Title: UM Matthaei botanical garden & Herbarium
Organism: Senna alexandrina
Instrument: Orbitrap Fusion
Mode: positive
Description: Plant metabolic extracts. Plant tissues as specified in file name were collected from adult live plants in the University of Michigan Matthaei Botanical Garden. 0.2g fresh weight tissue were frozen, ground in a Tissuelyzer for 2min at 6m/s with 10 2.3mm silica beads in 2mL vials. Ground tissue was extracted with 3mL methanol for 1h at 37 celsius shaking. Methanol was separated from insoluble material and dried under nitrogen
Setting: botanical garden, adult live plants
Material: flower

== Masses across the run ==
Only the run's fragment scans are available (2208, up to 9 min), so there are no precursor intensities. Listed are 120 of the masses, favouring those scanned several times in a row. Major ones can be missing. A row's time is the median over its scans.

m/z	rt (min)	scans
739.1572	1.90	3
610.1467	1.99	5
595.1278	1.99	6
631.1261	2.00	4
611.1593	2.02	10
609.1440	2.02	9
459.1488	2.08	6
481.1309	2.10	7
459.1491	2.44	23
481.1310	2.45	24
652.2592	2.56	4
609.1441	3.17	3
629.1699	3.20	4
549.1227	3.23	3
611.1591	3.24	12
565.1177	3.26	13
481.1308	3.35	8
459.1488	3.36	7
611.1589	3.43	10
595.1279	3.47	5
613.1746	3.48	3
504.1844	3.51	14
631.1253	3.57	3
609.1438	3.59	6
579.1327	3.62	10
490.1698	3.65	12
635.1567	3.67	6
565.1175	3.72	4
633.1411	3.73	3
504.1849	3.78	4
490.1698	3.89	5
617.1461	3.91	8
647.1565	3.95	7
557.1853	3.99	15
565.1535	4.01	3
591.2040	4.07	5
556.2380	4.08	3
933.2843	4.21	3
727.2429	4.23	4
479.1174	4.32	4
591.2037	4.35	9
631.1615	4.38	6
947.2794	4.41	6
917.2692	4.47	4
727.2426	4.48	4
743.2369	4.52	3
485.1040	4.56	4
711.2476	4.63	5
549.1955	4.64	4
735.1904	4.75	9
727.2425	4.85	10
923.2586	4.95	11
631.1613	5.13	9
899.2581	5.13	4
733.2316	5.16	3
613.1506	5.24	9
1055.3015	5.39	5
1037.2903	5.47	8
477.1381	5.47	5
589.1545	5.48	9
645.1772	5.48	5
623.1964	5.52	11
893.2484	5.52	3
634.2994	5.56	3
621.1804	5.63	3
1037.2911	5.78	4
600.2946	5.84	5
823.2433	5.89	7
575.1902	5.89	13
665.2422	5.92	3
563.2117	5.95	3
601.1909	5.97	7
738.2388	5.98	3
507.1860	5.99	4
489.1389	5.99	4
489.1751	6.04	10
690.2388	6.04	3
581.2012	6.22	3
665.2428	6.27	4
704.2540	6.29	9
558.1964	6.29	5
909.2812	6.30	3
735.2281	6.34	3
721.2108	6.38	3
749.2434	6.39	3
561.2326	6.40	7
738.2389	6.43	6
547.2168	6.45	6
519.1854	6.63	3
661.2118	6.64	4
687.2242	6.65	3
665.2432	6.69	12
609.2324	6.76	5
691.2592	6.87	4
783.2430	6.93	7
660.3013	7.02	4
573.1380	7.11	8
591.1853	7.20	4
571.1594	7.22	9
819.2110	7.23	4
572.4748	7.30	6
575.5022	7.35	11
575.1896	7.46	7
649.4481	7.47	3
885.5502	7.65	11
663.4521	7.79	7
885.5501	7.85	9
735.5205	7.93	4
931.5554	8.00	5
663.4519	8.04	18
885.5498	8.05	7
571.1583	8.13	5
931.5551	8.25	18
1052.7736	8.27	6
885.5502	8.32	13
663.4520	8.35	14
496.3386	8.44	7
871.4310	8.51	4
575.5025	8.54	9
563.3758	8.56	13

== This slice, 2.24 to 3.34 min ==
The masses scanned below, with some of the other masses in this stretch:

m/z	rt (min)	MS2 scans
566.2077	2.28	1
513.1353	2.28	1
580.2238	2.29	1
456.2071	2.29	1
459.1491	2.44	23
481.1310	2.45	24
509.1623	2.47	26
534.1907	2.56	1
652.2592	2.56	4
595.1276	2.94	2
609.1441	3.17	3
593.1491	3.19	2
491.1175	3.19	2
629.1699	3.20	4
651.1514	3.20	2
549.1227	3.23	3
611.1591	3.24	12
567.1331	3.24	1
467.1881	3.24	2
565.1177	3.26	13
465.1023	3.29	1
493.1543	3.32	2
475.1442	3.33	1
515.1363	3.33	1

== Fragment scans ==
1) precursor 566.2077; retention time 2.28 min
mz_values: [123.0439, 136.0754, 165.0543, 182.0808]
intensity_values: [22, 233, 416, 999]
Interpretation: Candidate ion formulas, none certain: C23H36NO15+, score 0.89. If right, neutral C23H32O15, [M+NH4]+. Under C23H36NO15+: assigned product ions: 182.0808 C9H12NO3+, 165.0543 C9H9O3+. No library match.

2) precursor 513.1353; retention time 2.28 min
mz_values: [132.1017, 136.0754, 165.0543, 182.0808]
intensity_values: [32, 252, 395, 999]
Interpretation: Candidate ion formulas, none certain: C21H25N2O13+, score 0.75. If right, neutral C21H24N2O13, [M+H]+. Under C21H25N2O13+: assigned ions: 182.0808 C9H12NO3+, 165.0543 C9H9O3+, 136.0754 C8H10NO+. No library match.

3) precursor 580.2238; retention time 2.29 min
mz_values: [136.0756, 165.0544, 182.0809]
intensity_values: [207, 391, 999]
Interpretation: Ion formula C24H38NO15+; adduct and structure open. This scan alone may not settle the call.
Assigned peaks: m/z 136.0756 C8H10NO+ | m/z 165.0544 C9H9O3+ | m/z 182.0809 C9H12NO3+

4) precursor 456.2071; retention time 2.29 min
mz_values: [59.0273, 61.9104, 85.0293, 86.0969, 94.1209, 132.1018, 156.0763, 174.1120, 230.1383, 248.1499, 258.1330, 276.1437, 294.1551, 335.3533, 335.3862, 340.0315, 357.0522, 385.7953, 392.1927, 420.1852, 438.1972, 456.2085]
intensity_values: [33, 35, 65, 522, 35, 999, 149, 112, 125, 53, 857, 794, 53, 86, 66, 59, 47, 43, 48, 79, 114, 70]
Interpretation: Ion formula C18H34NO12+; adduct and structure open. Class: Saccharolipids.
Assigned peaks: m/z 85.0293 C4H5O2+ | m/z 86.0969 C5H12N+ | m/z 132.1018 C6H14NO2+ | m/z 174.1120 C8H16NO3+ | m/z 230.1383 C11H20NO4+ | m/z 248.1499 C11H22NO5+ | m/z 258.1330 C12H20NO5+ | m/z 276.1437 C12H22NO6+ | m/z 294.1551 C12H24NO7+ | m/z 392.1927 C17H30NO9+ | m/z 420.1852 C18H30NO10+ | m/z 438.1972 C18H32NO11+ | m/z 456.2085 precursor

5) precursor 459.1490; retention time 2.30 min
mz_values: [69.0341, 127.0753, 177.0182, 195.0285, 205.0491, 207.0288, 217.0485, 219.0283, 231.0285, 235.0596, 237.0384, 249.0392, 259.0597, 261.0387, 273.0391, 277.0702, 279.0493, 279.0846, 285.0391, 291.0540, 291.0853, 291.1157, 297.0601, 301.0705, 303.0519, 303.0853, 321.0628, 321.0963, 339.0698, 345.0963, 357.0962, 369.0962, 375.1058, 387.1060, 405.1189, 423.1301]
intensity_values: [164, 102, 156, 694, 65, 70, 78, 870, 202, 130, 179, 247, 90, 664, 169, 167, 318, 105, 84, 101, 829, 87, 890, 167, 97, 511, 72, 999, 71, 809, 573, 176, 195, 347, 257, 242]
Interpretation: Ion C20H27O12+, likely [M+H]+ of C20H26O12; structure open.
Assigned peaks: m/z 69.0341 C4H5O+ | m/z 127.0753 C7H11O2+ | m/z 177.0182 C9H5O4+ | m/z 195.0285 C9H7O5+ | m/z 205.0491 C11H9O4+ | m/z 207.0288 C10H7O5+ | m/z 219.0283 C11H7O5+ | m/z 231.0285 C12H7O5+ | m/z 235.0596 C12H11O5+ | m/z 237.0384 C11H9O6+ | m/z 249.0392 C12H9O6+ | m/z 277.0702 C14H13O6+ | m/z 279.0493 C13H11O7+ | m/z 291.0853 C15H15O6+ | m/z 297.0601 C13H13O8+ | m/z 321.0963 C16H17O7+ | m/z 339.0698 C15H15O9+ | m/z 345.0963 C18H17O7+ | m/z 357.0962 C19H17O7+ | m/z 369.0962 C20H17O7+ | m/z 387.1060 C20H19O8+ | m/z 405.1189 C20H21O9+ | m/z 423.1301 C20H23O10+

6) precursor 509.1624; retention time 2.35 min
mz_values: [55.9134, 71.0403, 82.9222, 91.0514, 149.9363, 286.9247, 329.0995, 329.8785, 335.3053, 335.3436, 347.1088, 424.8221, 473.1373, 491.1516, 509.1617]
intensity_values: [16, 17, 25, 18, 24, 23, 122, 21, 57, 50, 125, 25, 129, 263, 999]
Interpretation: Losses from the precursor: H2O to 491.1516, C6H10O5 to 347.1088, C6H12O6 to 329.0995. No formula scored well. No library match.

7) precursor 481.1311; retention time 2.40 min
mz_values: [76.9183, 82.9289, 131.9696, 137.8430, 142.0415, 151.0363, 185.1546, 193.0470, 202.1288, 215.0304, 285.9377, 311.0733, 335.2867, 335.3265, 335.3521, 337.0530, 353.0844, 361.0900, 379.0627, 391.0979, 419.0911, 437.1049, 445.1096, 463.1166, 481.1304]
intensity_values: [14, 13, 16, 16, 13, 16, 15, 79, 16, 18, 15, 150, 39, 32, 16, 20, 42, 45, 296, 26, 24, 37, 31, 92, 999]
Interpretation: Elutes with scan 5, and together they fit one molecule, C20H26O12, as [M+H]+ there and [M+Na]+ here. The ion is then C20H26NaO12+.
Assigned peaks: m/z 151.0363 C6H8NaO3+ | m/z 185.1546 C11H21O2+ | m/z 193.0470 C8H10NaO4+ | m/z 311.0733 C12H16NaO8+ | m/z 337.0530 C13H14NaO9+ | m/z 353.0844 C14H18NaO9+ | m/z 361.0900 C16H18NaO8+ | m/z 379.0627 C15H16NaO10+ | m/z 437.1049 C18H22NaO11+ | m/z 481.1304 precursor

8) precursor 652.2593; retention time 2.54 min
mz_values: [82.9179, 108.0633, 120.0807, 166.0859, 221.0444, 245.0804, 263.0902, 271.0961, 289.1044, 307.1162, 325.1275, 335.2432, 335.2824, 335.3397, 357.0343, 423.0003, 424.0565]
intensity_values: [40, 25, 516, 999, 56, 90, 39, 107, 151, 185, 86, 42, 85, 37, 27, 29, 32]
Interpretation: Ion C31H42NO14+, likely [M+H]+ of C31H41NO14; structure open.
Assigned peaks: m/z 120.0807 C8H10N+ | m/z 166.0859 C9H12NO2+ | m/z 221.0444 C11H9O5+ | m/z 245.0804 C14H13O4+ | m/z 271.0961 C16H15O4+ | m/z 325.1275 C16H21O7+ | m/z 335.2432 C17H35O6+

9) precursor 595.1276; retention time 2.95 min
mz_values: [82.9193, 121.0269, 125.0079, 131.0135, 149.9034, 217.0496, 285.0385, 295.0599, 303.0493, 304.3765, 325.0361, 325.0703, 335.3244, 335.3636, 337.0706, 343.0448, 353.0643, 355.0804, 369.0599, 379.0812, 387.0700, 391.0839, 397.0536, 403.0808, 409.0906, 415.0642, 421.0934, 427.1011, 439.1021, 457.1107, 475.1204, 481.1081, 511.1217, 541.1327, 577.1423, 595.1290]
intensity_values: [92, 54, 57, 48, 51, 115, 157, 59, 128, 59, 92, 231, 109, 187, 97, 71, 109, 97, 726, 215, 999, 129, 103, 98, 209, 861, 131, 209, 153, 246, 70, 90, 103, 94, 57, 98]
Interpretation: Best ion formula, uncertain: C26H27O16+.
Assigned peaks: m/z 217.0496 C12H9O4+ | m/z 285.0385 C15H9O6+ | m/z 295.0599 C17H11O5+ | m/z 303.0493 C15H11O7+ | m/z 325.0361 C17H9O7+ | m/z 325.0703 C18H13O6+ | m/z 337.0706 C19H13O6+ | m/z 343.0448 C17H11O8+ | m/z 353.0643 C19H13O7+ | m/z 355.0804 C19H15O7+ | m/z 369.0599 C19H13O8+ | m/z 379.0812 C21H15O7+ | m/z 387.0700 C19H15O9+ | m/z 403.0808 C23H15O7+ | m/z 409.0906 C22H17O8+ | m/z 415.0642 C20H15O10+ | m/z 421.0934 C23H17O8+ | m/z 427.1011 C22H19O9+ | m/z 439.1021 C23H19O9+ | m/z 595.1290 precursor

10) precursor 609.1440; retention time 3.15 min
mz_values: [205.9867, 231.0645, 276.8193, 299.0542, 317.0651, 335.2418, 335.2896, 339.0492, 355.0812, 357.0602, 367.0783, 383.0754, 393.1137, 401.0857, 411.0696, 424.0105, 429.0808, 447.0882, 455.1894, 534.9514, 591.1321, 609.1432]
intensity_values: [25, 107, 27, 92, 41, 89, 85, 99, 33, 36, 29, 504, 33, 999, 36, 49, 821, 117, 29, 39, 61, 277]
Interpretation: Ion formula C27H29O16+; adduct and structure open.
Assigned peaks: m/z 231.0645 C13H11O4+ | m/z 299.0542 C16H11O6+ | m/z 317.0651 C16H13O7+ | m/z 339.0492 C18H11O7+ | m/z 383.0754 C20H15O8+ | m/z 401.0857 C20H17O9+ | m/z 429.0808 C21H17O10+ | m/z 591.1321 C27H27O15+ | m/z 609.1432 precursor

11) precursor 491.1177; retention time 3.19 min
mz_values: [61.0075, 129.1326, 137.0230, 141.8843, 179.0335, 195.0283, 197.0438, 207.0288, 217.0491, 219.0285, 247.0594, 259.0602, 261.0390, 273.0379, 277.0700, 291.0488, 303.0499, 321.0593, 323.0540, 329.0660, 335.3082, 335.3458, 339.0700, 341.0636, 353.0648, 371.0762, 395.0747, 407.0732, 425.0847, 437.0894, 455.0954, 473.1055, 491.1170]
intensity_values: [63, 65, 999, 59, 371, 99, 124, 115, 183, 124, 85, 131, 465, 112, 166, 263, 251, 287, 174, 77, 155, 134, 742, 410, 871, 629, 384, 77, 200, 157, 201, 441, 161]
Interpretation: Ion formula C23H23O12+; adduct and structure open.
Assigned peaks: m/z 137.0230 C7H5O3+ | m/z 179.0335 C9H7O4+ | m/z 195.0283 C9H7O5+ | m/z 197.0438 C9H9O5+ | m/z 207.0288 C10H7O5+ | m/z 217.0491 C12H9O4+ | m/z 219.0285 C11H7O5+ | m/z 247.0594 C13H11O5+ | m/z 259.0602 C14H11O5+ | m/z 261.0390 C13H9O6+ | m/z 277.0700 C14H13O6+ | m/z 291.0488 C14H11O7+ | m/z 303.0499 C15H11O7+ | m/z 321.0593 C15H13O8+ | m/z 323.0540 C18H11O6+ | m/z 329.0660 C17H13O7+ | m/z 339.0700 C15H15O9+ | m/z 353.0648 C19H13O7+ | m/z 371.0762 C19H15O8+ | m/z 395.0747 C21H15O8+ | m/z 437.0894 C23H17O9+ | m/z 455.0954 C23H19O10+ | m/z 491.1170 precursor

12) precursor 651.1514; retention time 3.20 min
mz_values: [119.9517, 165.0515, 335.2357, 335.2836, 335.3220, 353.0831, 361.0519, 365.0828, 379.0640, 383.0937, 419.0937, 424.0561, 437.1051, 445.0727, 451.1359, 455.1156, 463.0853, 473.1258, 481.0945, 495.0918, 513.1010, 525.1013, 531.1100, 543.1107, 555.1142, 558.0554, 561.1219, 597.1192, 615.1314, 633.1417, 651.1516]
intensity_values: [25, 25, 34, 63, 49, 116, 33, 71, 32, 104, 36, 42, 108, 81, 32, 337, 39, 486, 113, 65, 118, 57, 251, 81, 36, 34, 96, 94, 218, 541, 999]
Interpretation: Ion C27H32NaO17+, likely [M+Na]+ of C27H32O17; structure open.
Assigned peaks: m/z 165.0515 C7H10NaO3+ | m/z 353.0831 C14H18NaO9+ | m/z 361.0519 C15H14NaO9+ | m/z 365.0828 C15H18NaO9+ | m/z 379.0640 C15H16NaO10+ | m/z 419.0937 C18H20NaO10+ | m/z 437.1051 C18H22NaO11+ | m/z 445.0727 C19H18NaO11+ | m/z 451.1359 C23H24NaO8+ | m/z 455.1156 C18H24NaO12+ | m/z 473.1258 C18H26NaO13+ | m/z 481.0945 C19H22NaO13+ | m/z 495.0918 C25H19O11+ | m/z 531.1100 C23H24NaO13+ | m/z 543.1107 C24H24NaO13+ | m/z 633.1417 C27H30NaO16+ | m/z 651.1516 precursor

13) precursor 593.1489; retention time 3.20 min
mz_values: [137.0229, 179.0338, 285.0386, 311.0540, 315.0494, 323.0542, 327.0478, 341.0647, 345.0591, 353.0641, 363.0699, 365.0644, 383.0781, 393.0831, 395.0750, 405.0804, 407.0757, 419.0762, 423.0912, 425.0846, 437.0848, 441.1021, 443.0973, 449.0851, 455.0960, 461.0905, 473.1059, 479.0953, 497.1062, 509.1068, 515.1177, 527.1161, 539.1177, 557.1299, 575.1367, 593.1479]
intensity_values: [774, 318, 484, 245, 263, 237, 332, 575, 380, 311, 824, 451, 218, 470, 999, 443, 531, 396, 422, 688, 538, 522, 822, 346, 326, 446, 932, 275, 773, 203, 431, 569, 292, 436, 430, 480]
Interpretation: Ion C27H29O15+, likely [M+H]+ of C27H28O15; structure open.
Assigned peaks: m/z 137.0229 C7H5O3+ | m/z 179.0338 C9H7O4+ | m/z 285.0386 C15H9O6+ | m/z 311.0540 C17H11O6+ | m/z 315.0494 C16H11O7+ | m/z 323.0542 C18H11O6+ | m/z 341.0647 C18H13O7+ | m/z 345.0591 C17H13O8+ | m/z 353.0641 C19H13O7+ | m/z 363.0699 C17H15O9+ | m/z 365.0644 C20H13O7+ | m/z 383.0781 C20H15O8+ | m/z 393.0831 C18H17O10+ | m/z 395.0750 C21H15O8+ | m/z 405.0804 C19H17O10+ | m/z 423.0912 C19H19O11+ | m/z 441.1021 C19H21O12+ | m/z 443.0973 C22H19O10+ | m/z 449.0851 C24H17O9+ | m/z 455.0960 C23H19O10+ | m/z 473.1059 C23H21O11+ | m/z 479.0953 C25H19O10+ | m/z 497.1062 C25H21O11+ | m/z 509.1068 C26H21O11+ | m/z 515.1177 C25H23O12+ | m/z 527.1161 C26H23O12+ | m/z 539.1177 C27H23O12+ | m/z 557.1299 C27H25O13+ | m/z 593.1479 precursor

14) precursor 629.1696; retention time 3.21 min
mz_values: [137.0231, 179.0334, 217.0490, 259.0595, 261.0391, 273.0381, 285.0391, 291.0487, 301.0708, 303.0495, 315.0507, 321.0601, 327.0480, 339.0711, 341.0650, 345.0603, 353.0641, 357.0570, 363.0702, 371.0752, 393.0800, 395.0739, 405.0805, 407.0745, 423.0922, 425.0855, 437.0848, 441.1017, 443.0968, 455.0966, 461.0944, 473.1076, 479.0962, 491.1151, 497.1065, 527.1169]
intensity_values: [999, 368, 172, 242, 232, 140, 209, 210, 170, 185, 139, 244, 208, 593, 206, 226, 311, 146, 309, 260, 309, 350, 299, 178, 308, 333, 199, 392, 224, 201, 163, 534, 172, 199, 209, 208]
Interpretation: Appears at about the same time as scan 12, and the two masses fit one molecule, C27H32O17, as [M+Na]+ there and [M+H]+ here. That would make the ion C27H33O17+.
Assigned peaks: m/z 137.0231 C7H5O3+ | m/z 179.0334 C9H7O4+ | m/z 217.0490 C12H9O4+ | m/z 259.0595 C14H11O5+ | m/z 261.0391 C13H9O6+ | m/z 285.0391 C15H9O6+ | m/z 291.0487 C14H11O7+ | m/z 301.0708 C16H13O6+ | m/z 303.0495 C15H11O7+ | m/z 315.0507 C16H11O7+ | m/z 321.0601 C15H13O8+ | m/z 339.0711 C15H15O9+ | m/z 341.0650 C18H13O7+ | m/z 345.0603 C17H13O8+ | m/z 363.0702 C17H15O9+ | m/z 371.0752 C19H15O8+ | m/z 393.0800 C18H17O10+ | m/z 405.0805 C19H17O10+ | m/z 423.0922 C19H19O11+ | m/z 441.1017 C19H21O12+ | m/z 461.0944 C18H21O14+ | m/z 479.0962 C25H19O10+ | m/z 497.1065 C25H21O11+ | m/z 527.1169 C26H23O12+

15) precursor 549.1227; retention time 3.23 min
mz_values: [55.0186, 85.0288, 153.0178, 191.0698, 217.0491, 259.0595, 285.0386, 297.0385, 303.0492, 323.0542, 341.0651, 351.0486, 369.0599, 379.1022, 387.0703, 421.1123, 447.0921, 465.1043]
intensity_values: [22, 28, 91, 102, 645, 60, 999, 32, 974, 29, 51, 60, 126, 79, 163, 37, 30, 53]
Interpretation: Best ion formula, uncertain: C25H25O14+.
Assigned peaks: m/z 153.0178 C7H5O4+ | m/z 191.0698 C11H11O3+ | m/z 217.0491 C12H9O4+ | m/z 259.0595 C14H11O5+ | m/z 285.0386 C15H9O6+ | m/z 303.0492 C15H11O7+ | m/z 341.0651 C18H13O7+ | m/z 351.0486 C19H11O7+ | m/z 369.0599 C19H13O8+ | m/z 379.1022 C18H19O9+ | m/z 387.0703 C19H15O9+ | m/z 465.1043 C21H21O12+

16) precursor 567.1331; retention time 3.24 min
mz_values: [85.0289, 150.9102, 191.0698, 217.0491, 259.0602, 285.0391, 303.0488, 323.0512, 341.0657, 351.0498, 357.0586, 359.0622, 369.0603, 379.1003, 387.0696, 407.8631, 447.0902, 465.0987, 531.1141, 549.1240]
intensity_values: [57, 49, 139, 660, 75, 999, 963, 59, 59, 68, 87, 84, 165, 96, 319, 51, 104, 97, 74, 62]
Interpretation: Best ion formula, uncertain: C25H27O15+.
Assigned peaks: m/z 85.0289 C4H5O2+ | m/z 191.0698 C11H11O3+ | m/z 217.0491 C12H9O4+ | m/z 259.0602 C14H11O5+ | m/z 285.0391 C15H9O6+ | m/z 303.0488 C15H11O7+ | m/z 341.0657 C18H13O7+ | m/z 359.0622 C14H15O11+ | m/z 369.0603 C19H13O8+ | m/z 387.0696 C19H15O9+ | m/z 531.1141 C25H23O13+ | m/z 549.1240 C25H25O14+

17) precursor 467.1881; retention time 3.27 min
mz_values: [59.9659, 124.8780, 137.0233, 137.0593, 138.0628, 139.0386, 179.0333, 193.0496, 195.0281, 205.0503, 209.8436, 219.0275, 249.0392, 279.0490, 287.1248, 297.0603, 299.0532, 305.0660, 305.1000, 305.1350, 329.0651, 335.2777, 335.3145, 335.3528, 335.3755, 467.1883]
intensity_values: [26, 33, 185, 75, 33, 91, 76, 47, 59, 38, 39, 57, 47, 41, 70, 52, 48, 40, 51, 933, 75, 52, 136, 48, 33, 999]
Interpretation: Ion C21H32NaO10+, likely [M+Na]+ of C21H32O10; structure open. This scan alone may not settle the call.
Assigned peaks: m/z 137.0233 C7H5O3+ | m/z 137.0593 C8H9O2+ | m/z 139.0386 C7H7O3+ | m/z 179.0333 C9H7O4+ | m/z 193.0496 C10H9O4+ | m/z 195.0281 C9H7O5+ | m/z 205.0503 C11H9O4+ | m/z 219.0275 C9H8NaO5+ | m/z 249.0392 C12H9O6+ | m/z 279.0490 C11H12NaO7+ | m/z 287.1248 C15H20NaO4+ | m/z 297.0603 C13H13O8+ | m/z 305.1000 C14H18NaO6+ | m/z 305.1350 C15H22NaO5+ | m/z 467.1883 precursor

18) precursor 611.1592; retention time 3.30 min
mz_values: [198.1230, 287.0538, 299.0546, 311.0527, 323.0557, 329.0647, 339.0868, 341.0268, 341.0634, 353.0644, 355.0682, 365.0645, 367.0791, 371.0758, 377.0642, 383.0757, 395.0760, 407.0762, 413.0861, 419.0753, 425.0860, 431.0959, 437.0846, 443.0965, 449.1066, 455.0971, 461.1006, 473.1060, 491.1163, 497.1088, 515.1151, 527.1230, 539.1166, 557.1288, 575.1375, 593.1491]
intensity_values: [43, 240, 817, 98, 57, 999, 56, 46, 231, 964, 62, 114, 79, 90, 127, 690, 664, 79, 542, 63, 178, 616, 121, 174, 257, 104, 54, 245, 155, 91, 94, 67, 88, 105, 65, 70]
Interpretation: Ion formula C27H31O16+; adduct and structure open.
Assigned peaks: m/z 299.0546 C16H11O6+ | m/z 323.0557 C18H11O6+ | m/z 329.0647 C17H13O7+ | m/z 339.0868 C19H15O6+ | m/z 353.0644 C19H13O7+ | m/z 371.0758 C19H15O8+ | m/z 383.0757 C20H15O8+ | m/z 413.0861 C21H17O9+ | m/z 431.0959 C21H19O10+ | m/z 443.0965 C22H19O10+ | m/z 449.1066 C21H21O11+ | m/z 473.1060 C23H21O11+ | m/z 491.1163 C23H23O12+ | m/z 497.1088 C25H21O11+ | m/z 539.1166 C27H23O12+ | m/z 557.1288 C27H25O13+ | m/z 575.1375 C27H27O14+ | m/z 593.1491 C27H29O15+

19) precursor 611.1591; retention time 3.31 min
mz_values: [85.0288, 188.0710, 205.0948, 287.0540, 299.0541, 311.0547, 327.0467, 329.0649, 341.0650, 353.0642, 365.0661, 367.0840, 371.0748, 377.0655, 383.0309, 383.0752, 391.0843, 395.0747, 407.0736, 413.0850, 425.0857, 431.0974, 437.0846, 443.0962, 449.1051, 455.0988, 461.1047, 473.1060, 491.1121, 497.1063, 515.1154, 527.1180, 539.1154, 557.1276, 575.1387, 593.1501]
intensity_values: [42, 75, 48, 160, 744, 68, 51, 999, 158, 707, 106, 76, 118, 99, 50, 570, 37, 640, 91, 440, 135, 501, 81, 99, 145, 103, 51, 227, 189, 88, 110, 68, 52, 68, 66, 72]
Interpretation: Ion formula C27H31O16+; adduct and structure open.
Assigned peaks: m/z 85.0288 C4H5O2+ | m/z 287.0540 C15H11O6+ | m/z 299.0541 C16H11O6+ | m/z 311.0547 C17H11O6+ | m/z 329.0649 C17H13O7+ | m/z 341.0650 C18H13O7+ | m/z 353.0642 C19H13O7+ | m/z 371.0748 C19H15O8+ | m/z 383.0752 C20H15O8+ | m/z 413.0850 C21H17O9+ | m/z 431.0974 C21H19O10+ | m/z 443.0962 C22H19O10+ | m/z 473.1060 C23H21O11+ | m/z 497.1063 C25H21O11+ | m/z 527.1180 C26H23O12+ | m/z 557.1276 C27H25O13+ | m/z 575.1387 C27H27O14+ | m/z 593.1501 C27H29O15+

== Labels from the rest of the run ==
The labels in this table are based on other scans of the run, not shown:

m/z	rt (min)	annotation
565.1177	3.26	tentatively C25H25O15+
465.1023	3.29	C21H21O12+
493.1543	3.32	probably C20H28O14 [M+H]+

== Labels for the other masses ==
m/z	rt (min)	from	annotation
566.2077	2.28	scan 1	unknown
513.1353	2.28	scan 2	unknown
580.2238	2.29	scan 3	probably C24H38NO15+
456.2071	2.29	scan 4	C18H34NO12+
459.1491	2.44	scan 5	probably C20H26O12 [M+H]+
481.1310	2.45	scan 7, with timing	probably [M+Na]+ of the molecule that gives 459.1491 (C20H26O12)
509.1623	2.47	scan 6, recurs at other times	unknown (perhaps background, or a peak's tail)
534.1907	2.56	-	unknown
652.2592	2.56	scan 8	probably C31H41NO14 [M+H]+
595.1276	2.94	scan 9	tentatively C26H27O16+
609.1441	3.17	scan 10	C27H29O16+
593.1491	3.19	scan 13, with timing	probably [M+H-2H2O]+ of the molecule that gives 629.1699 (C27H32O17)
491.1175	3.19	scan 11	C23H23O12+
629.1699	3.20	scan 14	probably C27H32O17 [M+H]+
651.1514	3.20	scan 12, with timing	probably [M+Na]+ of the molecule that gives 629.1699 (C27H32O17)
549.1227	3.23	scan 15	tentatively C25H25O14+
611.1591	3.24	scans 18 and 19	C27H31O16+
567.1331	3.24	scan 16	tentatively C25H27O15+
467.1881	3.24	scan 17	probably C21H32O10 [M+Na]+
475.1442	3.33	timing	probably [M+H-H2O]+ of the molecule that gives 493.1543 (C20H28O14)
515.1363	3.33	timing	probably [M+Na]+ of the molecule that gives 493.1543 (C20H28O14)

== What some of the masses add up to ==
- At 2.44 min, 2 masses probably come from one molecule, C20H26O12: 459.1491 [M+H]+ and 481.1310 [M+Na]+.
- At 3.20 min, 3 masses probably come from one molecule, C27H32O17: 629.1699 [M+H]+, 651.1514 [M+Na]+ and 593.1491 [M+H-2H2O]+.
- At 3.32 min, 3 masses probably come from one molecule, C20H28O14: 493.1543 [M+H]+, 515.1363 [M+Na]+ and 475.1442 [M+H-H2O]+.